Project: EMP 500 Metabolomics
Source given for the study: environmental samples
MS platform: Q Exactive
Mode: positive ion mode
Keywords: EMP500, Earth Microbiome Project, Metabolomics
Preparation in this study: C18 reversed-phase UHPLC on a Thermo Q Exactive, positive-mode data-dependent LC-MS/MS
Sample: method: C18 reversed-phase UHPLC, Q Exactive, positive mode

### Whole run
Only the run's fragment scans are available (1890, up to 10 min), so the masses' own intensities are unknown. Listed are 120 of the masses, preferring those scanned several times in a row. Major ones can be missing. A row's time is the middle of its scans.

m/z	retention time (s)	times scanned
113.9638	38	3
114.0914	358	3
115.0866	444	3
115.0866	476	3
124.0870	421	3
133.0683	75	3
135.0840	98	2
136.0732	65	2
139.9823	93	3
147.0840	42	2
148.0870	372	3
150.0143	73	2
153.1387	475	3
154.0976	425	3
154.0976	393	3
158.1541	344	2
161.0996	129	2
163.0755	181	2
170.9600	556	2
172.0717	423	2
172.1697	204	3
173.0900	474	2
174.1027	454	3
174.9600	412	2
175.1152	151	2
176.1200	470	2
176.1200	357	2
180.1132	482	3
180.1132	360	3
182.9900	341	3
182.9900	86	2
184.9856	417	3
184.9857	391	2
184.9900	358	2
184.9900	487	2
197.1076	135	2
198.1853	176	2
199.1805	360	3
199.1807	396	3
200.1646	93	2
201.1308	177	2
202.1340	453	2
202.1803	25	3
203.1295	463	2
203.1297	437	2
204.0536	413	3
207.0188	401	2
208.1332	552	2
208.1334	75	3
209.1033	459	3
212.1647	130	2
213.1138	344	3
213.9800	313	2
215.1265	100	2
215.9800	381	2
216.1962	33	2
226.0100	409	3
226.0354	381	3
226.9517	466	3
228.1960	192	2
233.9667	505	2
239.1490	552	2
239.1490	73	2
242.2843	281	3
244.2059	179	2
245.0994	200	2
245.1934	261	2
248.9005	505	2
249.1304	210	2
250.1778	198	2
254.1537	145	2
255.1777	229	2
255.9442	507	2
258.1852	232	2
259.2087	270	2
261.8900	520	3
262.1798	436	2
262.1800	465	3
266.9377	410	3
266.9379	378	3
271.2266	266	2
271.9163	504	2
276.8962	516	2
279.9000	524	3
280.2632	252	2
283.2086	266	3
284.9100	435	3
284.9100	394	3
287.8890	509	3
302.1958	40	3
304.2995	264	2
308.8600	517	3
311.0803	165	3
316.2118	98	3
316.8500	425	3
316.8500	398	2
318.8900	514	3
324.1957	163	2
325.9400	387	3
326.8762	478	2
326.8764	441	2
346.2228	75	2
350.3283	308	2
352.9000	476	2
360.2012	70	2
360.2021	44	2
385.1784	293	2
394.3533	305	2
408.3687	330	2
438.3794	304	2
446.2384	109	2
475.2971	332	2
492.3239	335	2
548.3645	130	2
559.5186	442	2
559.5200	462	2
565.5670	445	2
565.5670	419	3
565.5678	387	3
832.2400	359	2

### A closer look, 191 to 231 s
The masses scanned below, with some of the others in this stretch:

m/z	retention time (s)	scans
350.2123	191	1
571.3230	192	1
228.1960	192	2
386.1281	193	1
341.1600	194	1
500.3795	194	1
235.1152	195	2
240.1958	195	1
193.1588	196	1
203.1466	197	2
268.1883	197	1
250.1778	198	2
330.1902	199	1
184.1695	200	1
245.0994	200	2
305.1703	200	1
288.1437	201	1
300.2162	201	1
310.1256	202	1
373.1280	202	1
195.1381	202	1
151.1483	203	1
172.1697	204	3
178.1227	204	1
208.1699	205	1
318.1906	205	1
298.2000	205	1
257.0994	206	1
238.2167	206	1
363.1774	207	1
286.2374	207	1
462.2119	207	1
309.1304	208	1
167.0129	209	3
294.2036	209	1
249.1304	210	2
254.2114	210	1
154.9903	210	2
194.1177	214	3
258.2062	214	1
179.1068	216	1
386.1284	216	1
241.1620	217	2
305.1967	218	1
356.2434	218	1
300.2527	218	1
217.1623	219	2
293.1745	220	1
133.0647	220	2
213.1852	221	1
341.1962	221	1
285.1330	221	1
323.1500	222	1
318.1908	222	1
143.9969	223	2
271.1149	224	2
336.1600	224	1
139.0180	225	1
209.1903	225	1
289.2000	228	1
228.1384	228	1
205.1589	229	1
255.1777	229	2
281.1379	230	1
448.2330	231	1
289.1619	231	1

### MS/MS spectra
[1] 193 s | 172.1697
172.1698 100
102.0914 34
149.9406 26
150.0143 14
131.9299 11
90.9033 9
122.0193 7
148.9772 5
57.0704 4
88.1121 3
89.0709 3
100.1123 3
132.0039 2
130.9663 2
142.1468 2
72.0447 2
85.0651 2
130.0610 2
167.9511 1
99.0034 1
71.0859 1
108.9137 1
C10H22NO+; most likely C10H21NO as [M+H]+. No structure assigned.

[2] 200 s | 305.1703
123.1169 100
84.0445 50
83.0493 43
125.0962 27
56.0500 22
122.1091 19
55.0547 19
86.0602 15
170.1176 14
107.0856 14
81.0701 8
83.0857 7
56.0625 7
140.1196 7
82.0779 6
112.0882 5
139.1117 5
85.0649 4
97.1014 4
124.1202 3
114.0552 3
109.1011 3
Tentative formulas, best first: C13H25N2O6+, score 0.42. Low-mass fragments fit 123.1169 C9H15+, 107.0856 C8H11+, 86.0602 C4H8NO+, 84.0445 C4H6NO+, 83.0857 C6H11+, 81.0701 C6H9+, 56.0500 C3H6N+, 55.0547 C4H7+.

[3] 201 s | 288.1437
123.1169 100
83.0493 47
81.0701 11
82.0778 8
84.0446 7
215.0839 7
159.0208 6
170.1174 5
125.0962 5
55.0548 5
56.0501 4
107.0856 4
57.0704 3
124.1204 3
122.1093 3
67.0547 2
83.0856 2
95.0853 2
Ion formula probably C13H22NO6+. The call may need more than this one scan.
Peak assignments:
55.0548 C4H7+
81.0701 C6H9+
83.0493 C5H7O+
123.1169 C9H15+ loss of C4H7NO6
125.0962 C8H13O+ loss of C5H9NO5
170.1174 C9H16NO2+ loss of C4H6O4

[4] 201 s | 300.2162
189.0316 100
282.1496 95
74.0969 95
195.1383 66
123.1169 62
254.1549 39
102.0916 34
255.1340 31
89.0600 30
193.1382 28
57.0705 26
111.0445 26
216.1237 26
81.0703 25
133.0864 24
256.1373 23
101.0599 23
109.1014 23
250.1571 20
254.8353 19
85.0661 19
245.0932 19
Composition C16H30NO4+; not identified further. This scan alone may not settle the call.
Peak assignments:
57.0705 C4H9+
81.0703 C6H9+
101.0599 C5H9O2+ loss of C11H21NO2
109.1014 C8H13+ loss of C8H17NO4
111.0445 C6H7O2+ loss of C10H23NO2
123.1169 C9H15+ loss of C7H15NO4
195.1383 C12H19O2+ loss of C4H11NO2
216.1237 C10H18NO4+ loss of C6H12
250.1571 C15H22O3+•

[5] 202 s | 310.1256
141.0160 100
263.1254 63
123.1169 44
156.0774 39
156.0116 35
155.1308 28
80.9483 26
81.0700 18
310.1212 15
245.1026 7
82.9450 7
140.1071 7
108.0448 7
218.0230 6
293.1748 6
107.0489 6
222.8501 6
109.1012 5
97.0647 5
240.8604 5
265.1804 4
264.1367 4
Low-mass fragments fit 123.1169 C9H15+, 109.1012 C8H13+, 108.0448 C6H6NO+, 81.0700 C6H9+.

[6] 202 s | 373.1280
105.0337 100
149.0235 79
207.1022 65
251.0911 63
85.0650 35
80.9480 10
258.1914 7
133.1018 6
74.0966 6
Tentative formulas, best first: C20H21O7+, score 0.87. If C20H21O7+: assigned product ions: 251.0911 C13H15O5+, 207.1022 C12H15O3+, 149.0235 C8H5O3+, 133.1018 C10H13+, 105.0337 C7H5O+, 85.0650 C5H9O+.

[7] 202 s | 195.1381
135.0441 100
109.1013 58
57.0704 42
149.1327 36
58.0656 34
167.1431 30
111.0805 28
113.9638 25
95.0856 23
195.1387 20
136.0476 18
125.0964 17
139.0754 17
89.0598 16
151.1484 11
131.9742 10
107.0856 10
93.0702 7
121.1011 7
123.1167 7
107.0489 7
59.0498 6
Composition C12H19O2+; not identified further.
Peak assignments:
57.0704 C4H9+ loss of C8H10O2
59.0498 C3H7O+ loss of C9H12O
93.0702 C7H9+ loss of C5H10O2
95.0856 C7H11+ loss of C5H8O2
107.0489 C7H7O+ loss of C5H12O
107.0856 C8H11+ loss of C4H8O2
109.1013 C8H13+ loss of C4H6O2
111.0805 C7H11O+ loss of C5H8O
121.1011 C9H13+ loss of C3H6O2
123.1167 C9H15+ loss of C3H4O2
125.0964 C8H13O+ loss of C4H6O
139.0754 C8H11O2+ loss of C4H8
149.1327 C11H17+ loss of CH2O2
151.1484 C11H19+ loss of CO2
167.1431 C11H19O+ loss of CO
195.1387 C12H19O2+ precursor

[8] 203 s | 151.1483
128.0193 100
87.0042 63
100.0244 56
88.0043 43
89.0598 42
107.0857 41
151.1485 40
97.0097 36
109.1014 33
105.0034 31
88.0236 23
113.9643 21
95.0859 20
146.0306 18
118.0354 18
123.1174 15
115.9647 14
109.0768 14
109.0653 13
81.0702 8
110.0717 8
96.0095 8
Composition C11H19+; not identified further. This scan alone may not settle the call. Some main peaks are unassigned, so the spectrum may be mixed.

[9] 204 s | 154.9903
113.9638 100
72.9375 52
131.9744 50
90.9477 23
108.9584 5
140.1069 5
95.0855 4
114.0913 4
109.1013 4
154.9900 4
Reads as inorganic or metal-containing ion.

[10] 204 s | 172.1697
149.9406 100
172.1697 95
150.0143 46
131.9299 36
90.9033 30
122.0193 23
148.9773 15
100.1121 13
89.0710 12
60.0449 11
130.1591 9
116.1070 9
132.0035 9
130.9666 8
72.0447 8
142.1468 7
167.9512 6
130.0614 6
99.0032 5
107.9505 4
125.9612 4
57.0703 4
C10H22NO+; most likely C10H21NO as [M+H]+. No structure assigned. Some main peaks are unassigned, so the spectrum may be mixed.

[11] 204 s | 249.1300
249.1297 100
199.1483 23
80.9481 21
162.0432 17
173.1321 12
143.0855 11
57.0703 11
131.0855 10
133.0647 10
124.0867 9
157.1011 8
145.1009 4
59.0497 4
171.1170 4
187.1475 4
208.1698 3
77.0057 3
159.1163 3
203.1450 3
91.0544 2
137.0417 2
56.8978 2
Ion formula probably C15H21OS+. This scan alone may not settle the call.
Peak assignments:
57.0703 C4H9+ loss of C11H12OS
59.0497 C3H7O+ loss of C12H14S
77.0057 C2H5OS+ loss of C13H16
91.0544 C7H7+ loss of C8H14OS
131.0855 C10H11+ loss of C5H10OS
133.0647 C9H9O+ loss of C6H12S
137.0417 C8H9S+ loss of C7H12O
143.0855 C11H11+ loss of C4H10OS
145.1009 C11H13+ loss of C4H8OS
157.1011 C12H13+ loss of C3H8OS
159.1163 C12H15+ loss of C3H6OS
171.1170 C13H15+ loss of C2H6OS
173.1321 C13H17+ loss of C2H4OS
187.1475 C14H19+ loss of CH2OS
199.1483 C15H19+ loss of H2OS
249.1297 C15H21OS+ precursor

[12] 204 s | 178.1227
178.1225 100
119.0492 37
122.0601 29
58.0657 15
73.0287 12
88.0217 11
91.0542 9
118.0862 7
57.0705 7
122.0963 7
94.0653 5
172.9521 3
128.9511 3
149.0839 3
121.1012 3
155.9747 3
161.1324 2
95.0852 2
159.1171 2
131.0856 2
C11H16NO+; most likely C11H15NO as [M+H]+. No structure assigned.
Peak assignments:
57.0705 C4H9+ loss of C7H7NO
58.0657 C3H8N+ loss of C8H8O
91.0542 C7H7+ loss of C4H9NO
94.0653 C6H8N+ loss of C5H8O
95.0852 C7H11+ loss of C4H5NO
119.0492 C8H7O+ loss of C3H9N
121.1012 C9H13+ loss of C2H3NO
122.0601 C7H8NO+ loss of C4H8
122.0963 C8H12N+ loss of C3H4O
131.0856 C10H11+ loss of CH5NO
178.1225 C11H16NO+ precursor

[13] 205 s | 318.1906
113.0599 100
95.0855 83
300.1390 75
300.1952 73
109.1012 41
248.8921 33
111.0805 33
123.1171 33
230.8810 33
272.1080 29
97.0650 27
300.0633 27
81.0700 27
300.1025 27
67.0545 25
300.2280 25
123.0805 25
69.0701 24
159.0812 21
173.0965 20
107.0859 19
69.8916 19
C15H28NO6+; most likely C15H24O6 as [M+NH4]+. No structure assigned. This scan alone may not settle the call.
Peak assignments:
67.0545 C5H7+
69.0701 C5H9+
81.0700 C6H9+
95.0855 C7H11+
97.0650 C6H9O+
107.0859 C8H11+
109.1012 C8H13+
111.0805 C7H11O+
113.0599 C6H9O2+
123.0805 C8H11O+ loss of C7H17NO5
123.1171 C9H15+ loss of C6H13NO6
159.0812 C11H11O+
173.0965 C12H13O+

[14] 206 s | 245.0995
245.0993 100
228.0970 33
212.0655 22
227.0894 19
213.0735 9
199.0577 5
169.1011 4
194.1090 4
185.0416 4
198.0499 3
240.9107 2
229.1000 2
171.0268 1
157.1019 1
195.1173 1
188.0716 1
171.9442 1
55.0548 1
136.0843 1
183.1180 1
Ion formula probably C15H17OS+.
Peak assignments:
169.1011 C13H13+ loss of C2H4OS
171.0268 C11H7S+ loss of C4H10O
185.0416 C12H9S+ loss of C3H8O
194.1090 C15H14+•
198.0499 C13H10S+•
199.0577 C13H11S+ loss of C2H6O
212.0655 C14H12S+•
213.0735 C14H13S+ loss of CH4O
227.0894 C15H15S+ loss of H2O
228.0970 C15H16S+•
245.0993 C15H17OS+ precursor

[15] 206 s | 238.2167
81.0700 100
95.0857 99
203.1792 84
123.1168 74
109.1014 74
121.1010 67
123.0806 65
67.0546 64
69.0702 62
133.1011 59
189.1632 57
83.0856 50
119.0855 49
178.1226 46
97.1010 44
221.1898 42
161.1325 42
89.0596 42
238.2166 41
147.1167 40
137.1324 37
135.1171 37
Composition C15H28NO+; not identified further.
Peak assignments:
67.0546 C5H7+ loss of C10H21NO
69.0702 C5H9+ loss of C10H19NO
81.0700 C6H9+ loss of C9H19NO
83.0856 C6H11+ loss of C9H17NO
95.0857 C7H11+ loss of C8H17NO
97.1010 C7H13+ loss of C8H15NO
109.1014 C8H13+ loss of C7H15NO
119.0855 C9H11+
121.1010 C9H13+ loss of C6H15NO
123.0806 C8H11O+ loss of C7H17N
123.1168 C9H15+ loss of C6H13NO
135.1171 C10H15+ loss of C5H13NO
137.1324 C10H17+ loss of C5H11NO
161.1325 C12H17+
189.1632 C14H21+
203.1792 C15H23+ loss of H2O + NH3
221.1898 C15H25O+ loss of NH3
238.2166 C15H28NO+ precursor

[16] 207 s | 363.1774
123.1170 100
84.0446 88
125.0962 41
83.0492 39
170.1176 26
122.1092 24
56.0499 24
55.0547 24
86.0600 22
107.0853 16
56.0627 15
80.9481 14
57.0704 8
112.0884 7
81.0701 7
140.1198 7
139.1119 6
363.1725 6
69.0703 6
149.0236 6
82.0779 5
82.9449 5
Ion formula probably C18H28NaO6+. This ion alone may not settle the call.
Peak assignments:
55.0547 C4H7+
57.0704 C4H9+
69.0703 C5H9+
81.0701 C6H9+
83.0492 C5H7O+
107.0853 C8H11+
123.1170 C9H15+
125.0962 C8H13O+
139.1119 C9H15O+
149.0236 C8H5O3+

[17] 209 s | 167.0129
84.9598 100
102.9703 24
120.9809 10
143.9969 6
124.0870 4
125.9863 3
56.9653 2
Probably not a sample metabolite as such: calcium adduct ion, CaC5H7N2O2+.

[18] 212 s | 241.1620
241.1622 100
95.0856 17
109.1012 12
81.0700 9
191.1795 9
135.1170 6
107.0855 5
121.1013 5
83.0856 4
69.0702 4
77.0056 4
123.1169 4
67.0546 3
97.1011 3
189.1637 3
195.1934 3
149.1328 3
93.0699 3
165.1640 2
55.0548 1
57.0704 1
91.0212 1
C14H25OS+; most likely C14H24OS as [M+H]+. No structure assigned.
Peak assignments:
55.0548 C4H7+ loss of C10H18OS
57.0704 C4H9+ loss of C10H16OS
67.0546 C5H7+ loss of C9H18OS
69.0702 C5H9+ loss of C9H16OS
77.0056 C2H5OS+ loss of C12H20
81.0700 C6H9+ loss of C8H16OS
83.0856 C6H11+ loss of C8H14OS
91.0212 C3H7OS+ loss of C11H18
93.0699 C7H9+ loss of C7H16OS
95.0856 C7H11+ loss of C7H14OS
97.1011 C7H13+ loss of C7H12OS
107.0855 C8H11+ loss of C6H14OS
109.1012 C8H13+ loss of C6H12OS
121.1013 C9H13+ loss of C5H12OS
123.1169 C9H15+ loss of C5H10OS
135.1170 C10H15+ loss of C4H10OS
149.1328 C11H17+ loss of C3H8OS
165.1640 C12H21+ loss of C2H4OS
189.1637 C14H21+
191.1795 C14H23+ loss of H2OS
241.1622 C14H25OS+ precursor

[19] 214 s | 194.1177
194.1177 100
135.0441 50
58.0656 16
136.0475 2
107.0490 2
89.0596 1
C11H16NO2+; most likely C11H16NO2 as [M]+. No structure assigned.
Peak assignments:
58.0656 C3H8N+ loss of C8H8O2
107.0490 C7H7O+ loss of C4H9NO
135.0441 C8H7O2+ loss of C3H9N
194.1177 C11H16NO2+ precursor
Ranked candidates for C11H16NO2 [M]+:
(4-carboxyphenyl)methyl-trimethylazanium, C[N+](C)(C)Cc1ccc(C(=O)O)cc1 (57%)
(3-carboxyphenyl)methyl-trimethylazanium, C[N+](C)(C)Cc1cccc(C(=O)O)c1 (6%)
other (37%)

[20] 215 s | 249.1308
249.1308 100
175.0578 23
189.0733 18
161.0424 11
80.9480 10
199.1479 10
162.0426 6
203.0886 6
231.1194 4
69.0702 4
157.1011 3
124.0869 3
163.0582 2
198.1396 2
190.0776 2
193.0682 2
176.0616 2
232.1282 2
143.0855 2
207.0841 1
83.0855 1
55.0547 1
Composition C15H21OS+; not identified further.
Peak assignments:
55.0547 C4H7+ loss of C11H14OS
69.0702 C5H9+ loss of C10H12OS
83.0855 C6H11+ loss of C9H10OS
143.0855 C11H11+ loss of C4H10OS
157.1011 C12H13+ loss of C3H8OS
161.0424 C10H9S+ loss of C5H12O
163.0582 C10H11S+ loss of C5H10O
175.0578 C11H11S+ loss of C4H10O
189.0733 C12H13S+ loss of C3H8O
193.0682 C11H13OS+ loss of C4H8
199.1479 C15H19+ loss of H2OS
203.0886 C13H15S+ loss of C2H6O
207.0841 C12H15OS+ loss of C3H6
231.1194 C15H19S+ loss of H2O
249.1308 C15H21OS+ precursor

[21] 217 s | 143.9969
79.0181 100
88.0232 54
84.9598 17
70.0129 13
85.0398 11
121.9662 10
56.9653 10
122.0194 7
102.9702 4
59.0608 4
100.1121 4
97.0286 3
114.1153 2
Low-mass fragments fit 79.0181 C5H3O+.

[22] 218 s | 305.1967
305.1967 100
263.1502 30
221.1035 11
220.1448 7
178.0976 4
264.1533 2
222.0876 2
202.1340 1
C16H25N4O2+; most likely C16H24N4O2 as [M+H]+. No structure assigned. Class: Imidazopyrimidines.
Peak assignments:
178.0976 C9H12N3O+ loss of C7H13NO
220.1448 C12H18N3O+ loss of C4H7NO
221.1035 C10H13N4O2+ loss of C6H12
263.1502 C13H19N4O2+ loss of C3H6
305.1967 C16H25N4O2+ precursor
Ranked candidates for C16H24N4O2 [M+H]+:
8-Cyclopentyl-1,3-dipropylxanthine, CCCn1c(=O)c2nc(C3CCCC3)[nH]c2n(CCC)c1=O (34%)
other (66%)

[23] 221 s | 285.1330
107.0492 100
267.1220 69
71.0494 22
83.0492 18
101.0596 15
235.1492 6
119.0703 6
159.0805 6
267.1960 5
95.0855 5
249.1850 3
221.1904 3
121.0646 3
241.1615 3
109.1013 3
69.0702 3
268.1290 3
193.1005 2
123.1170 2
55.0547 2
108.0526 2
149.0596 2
C14H21O6+; most likely C14H20O6 as [M+H]+. No structure assigned. Class: Fatty Acyls.
Peak assignments:
71.0494 C4H7O+
83.0492 C5H7O+
95.0855 C7H11+ loss of C7H10O6
101.0596 C5H9O2+ loss of C9H12O4
107.0492 C7H7O+ loss of C7H14O5
119.0703 C5H11O3+ loss of C9H10O3
159.0805 C11H11O+
267.1220 C14H19O5+ loss of H2O
Ranked candidates for C14H20O6 [M+H]+:
O=C(CCc1ccc(O)cc1)OCC(CO)(CO)CO (in silico) (18%)
other (82%)

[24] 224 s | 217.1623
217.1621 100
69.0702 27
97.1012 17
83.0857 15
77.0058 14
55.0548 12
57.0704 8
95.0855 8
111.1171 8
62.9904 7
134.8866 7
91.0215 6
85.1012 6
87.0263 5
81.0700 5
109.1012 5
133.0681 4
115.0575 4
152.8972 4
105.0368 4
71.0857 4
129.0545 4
C12H25OS+; most likely C12H24OS as [M+H]+. No structure assigned.
Peak assignments:
55.0548 C4H7+ loss of C8H18OS
57.0704 C4H9+ loss of C8H16OS
62.9904 CH3OS+ loss of C11H22
69.0702 C5H9+ loss of C7H16OS
71.0857 C5H11+ loss of C7H14OS
77.0058 C2H5OS+ loss of C10H20
81.0700 C6H9+
83.0857 C6H11+ loss of C6H14OS
85.1012 C6H13+ loss of C6H12OS
87.0263 C4H7S+ loss of C8H18O
91.0215 C3H7OS+ loss of C9H18
95.0855 C7H11+
97.1012 C7H13+ loss of C5H12OS
105.0368 C4H9OS+ loss of C8H16
109.1012 C8H13+
111.1171 C8H15+ loss of C4H10OS
115.0575 C6H11S+ loss of C6H14O
133.0681 C6H13OS+ loss of C6H12
217.1621 C12H25OS+ precursor
Ranked candidates for C12H24OS [M+H]+:
CCCCCCCCCCCC=S=O (in silico) (10%)
other (90%)

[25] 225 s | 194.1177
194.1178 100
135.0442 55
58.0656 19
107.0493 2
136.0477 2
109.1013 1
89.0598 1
C11H16NO2+; most likely C11H16NO2 as [M]+. No structure assigned.
Peak assignments:
58.0656 C3H8N+ loss of C8H8O2
135.0442 C8H7O2+ loss of C3H9N
194.1178 C11H16NO2+ precursor
Ranked candidates for C11H16NO2 [M]+:
(4-carboxyphenyl)methyl-trimethylazanium, C[N+](C)(C)Cc1ccc(C(=O)O)cc1 (57%)
(3-carboxyphenyl)methyl-trimethylazanium, C[N+](C)(C)Cc1cccc(C(=O)O)c1 (6%)
other (37%)

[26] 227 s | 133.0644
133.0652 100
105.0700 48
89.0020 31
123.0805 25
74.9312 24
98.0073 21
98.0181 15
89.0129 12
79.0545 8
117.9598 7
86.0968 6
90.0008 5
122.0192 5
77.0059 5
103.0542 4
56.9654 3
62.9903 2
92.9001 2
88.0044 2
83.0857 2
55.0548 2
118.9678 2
Precursor loses CO to 105.0700. Low-mass fragments fit 105.0700 C8H9+, 103.0542 C8H7+, 86.0968 C5H12N+, 79.0545 C6H7+.

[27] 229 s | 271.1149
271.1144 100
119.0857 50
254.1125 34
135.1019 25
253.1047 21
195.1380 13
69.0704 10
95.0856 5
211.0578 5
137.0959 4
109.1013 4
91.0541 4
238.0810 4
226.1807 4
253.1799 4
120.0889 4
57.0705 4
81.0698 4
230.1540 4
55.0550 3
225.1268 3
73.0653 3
Ion formula probably C11H20NaO6+. This ion alone may not settle the call.
Peak assignments:
55.0550 C4H7+
57.0705 C4H9+
69.0704 C5H9+
73.0653 C4H9O+ loss of C7H11NaO5
81.0698 C6H9+ loss of C5H11NaO6
91.0541 C7H7+
95.0856 C7H11+ loss of C4H9NaO6
109.1013 C8H13+ loss of C3H7NaO6
119.0857 C9H11+
135.1019 C6H15O3+ loss of C5H5NaO3
137.0959 C9H13O+
211.0578 C8H12NaO5+ loss of C3H8O
253.1047 C11H18NaO5+ loss of H2O
271.1144 C11H20NaO6+ precursor

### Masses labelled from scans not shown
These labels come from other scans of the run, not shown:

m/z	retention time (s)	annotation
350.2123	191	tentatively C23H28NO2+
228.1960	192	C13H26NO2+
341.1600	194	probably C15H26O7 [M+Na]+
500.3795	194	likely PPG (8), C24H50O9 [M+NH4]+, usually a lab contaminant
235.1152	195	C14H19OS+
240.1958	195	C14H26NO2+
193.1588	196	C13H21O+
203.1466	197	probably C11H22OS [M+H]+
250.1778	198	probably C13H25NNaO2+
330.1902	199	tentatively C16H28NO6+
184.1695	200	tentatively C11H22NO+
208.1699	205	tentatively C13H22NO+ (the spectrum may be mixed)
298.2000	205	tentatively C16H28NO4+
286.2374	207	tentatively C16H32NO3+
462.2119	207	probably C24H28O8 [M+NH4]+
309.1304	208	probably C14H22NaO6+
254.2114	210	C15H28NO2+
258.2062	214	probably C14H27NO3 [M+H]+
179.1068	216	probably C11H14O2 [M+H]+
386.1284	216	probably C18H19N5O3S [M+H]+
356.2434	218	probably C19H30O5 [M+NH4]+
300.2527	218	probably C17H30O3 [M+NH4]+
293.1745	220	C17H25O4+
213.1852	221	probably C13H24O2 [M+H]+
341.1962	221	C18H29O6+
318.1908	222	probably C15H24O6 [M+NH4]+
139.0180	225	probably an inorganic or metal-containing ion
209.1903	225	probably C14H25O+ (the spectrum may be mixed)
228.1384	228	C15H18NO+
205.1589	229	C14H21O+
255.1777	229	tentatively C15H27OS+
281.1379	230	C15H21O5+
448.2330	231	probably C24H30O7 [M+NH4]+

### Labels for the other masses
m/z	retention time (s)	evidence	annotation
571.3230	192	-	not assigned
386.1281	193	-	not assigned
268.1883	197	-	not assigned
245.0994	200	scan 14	tentatively C15H17OS+
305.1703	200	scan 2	not assigned
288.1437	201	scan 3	tentatively C13H22NO6+
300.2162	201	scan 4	probably C16H30NO4+
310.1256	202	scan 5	not assigned
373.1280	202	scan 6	not assigned
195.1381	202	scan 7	C12H19O2+
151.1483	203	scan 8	probably C11H19+ (the spectrum may be mixed)
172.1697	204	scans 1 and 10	probably C10H21NO [M+H]+
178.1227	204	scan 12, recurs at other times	probably C11H15NO [M+H]+ (perhaps background, or a peak's tail)
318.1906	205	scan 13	probably C15H24O6 [M+NH4]+
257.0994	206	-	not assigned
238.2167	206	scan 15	C15H28NO+
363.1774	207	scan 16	tentatively C18H28NaO6+
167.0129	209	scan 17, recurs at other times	probably a calcium adduct ion (perhaps background, or a peak's tail)
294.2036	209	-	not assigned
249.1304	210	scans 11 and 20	tentatively C15H21OS+
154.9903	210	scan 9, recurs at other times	probably an inorganic or metal-containing ion (perhaps background, or a peak's tail)
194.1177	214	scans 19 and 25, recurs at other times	probably C11H16NO2 [M]+ (perhaps background, or a peak's tail)
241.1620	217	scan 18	probably C14H24OS [M+H]+
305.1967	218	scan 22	probably C16H24N4O2 [M+H]+
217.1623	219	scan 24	probably C12H24OS [M+H]+
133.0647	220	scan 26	not assigned
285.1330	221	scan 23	probably C14H20O6 [M+H]+
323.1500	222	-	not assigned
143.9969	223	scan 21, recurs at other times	not assigned (perhaps background, or a peak's tail)
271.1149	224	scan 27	tentatively C11H20NaO6+
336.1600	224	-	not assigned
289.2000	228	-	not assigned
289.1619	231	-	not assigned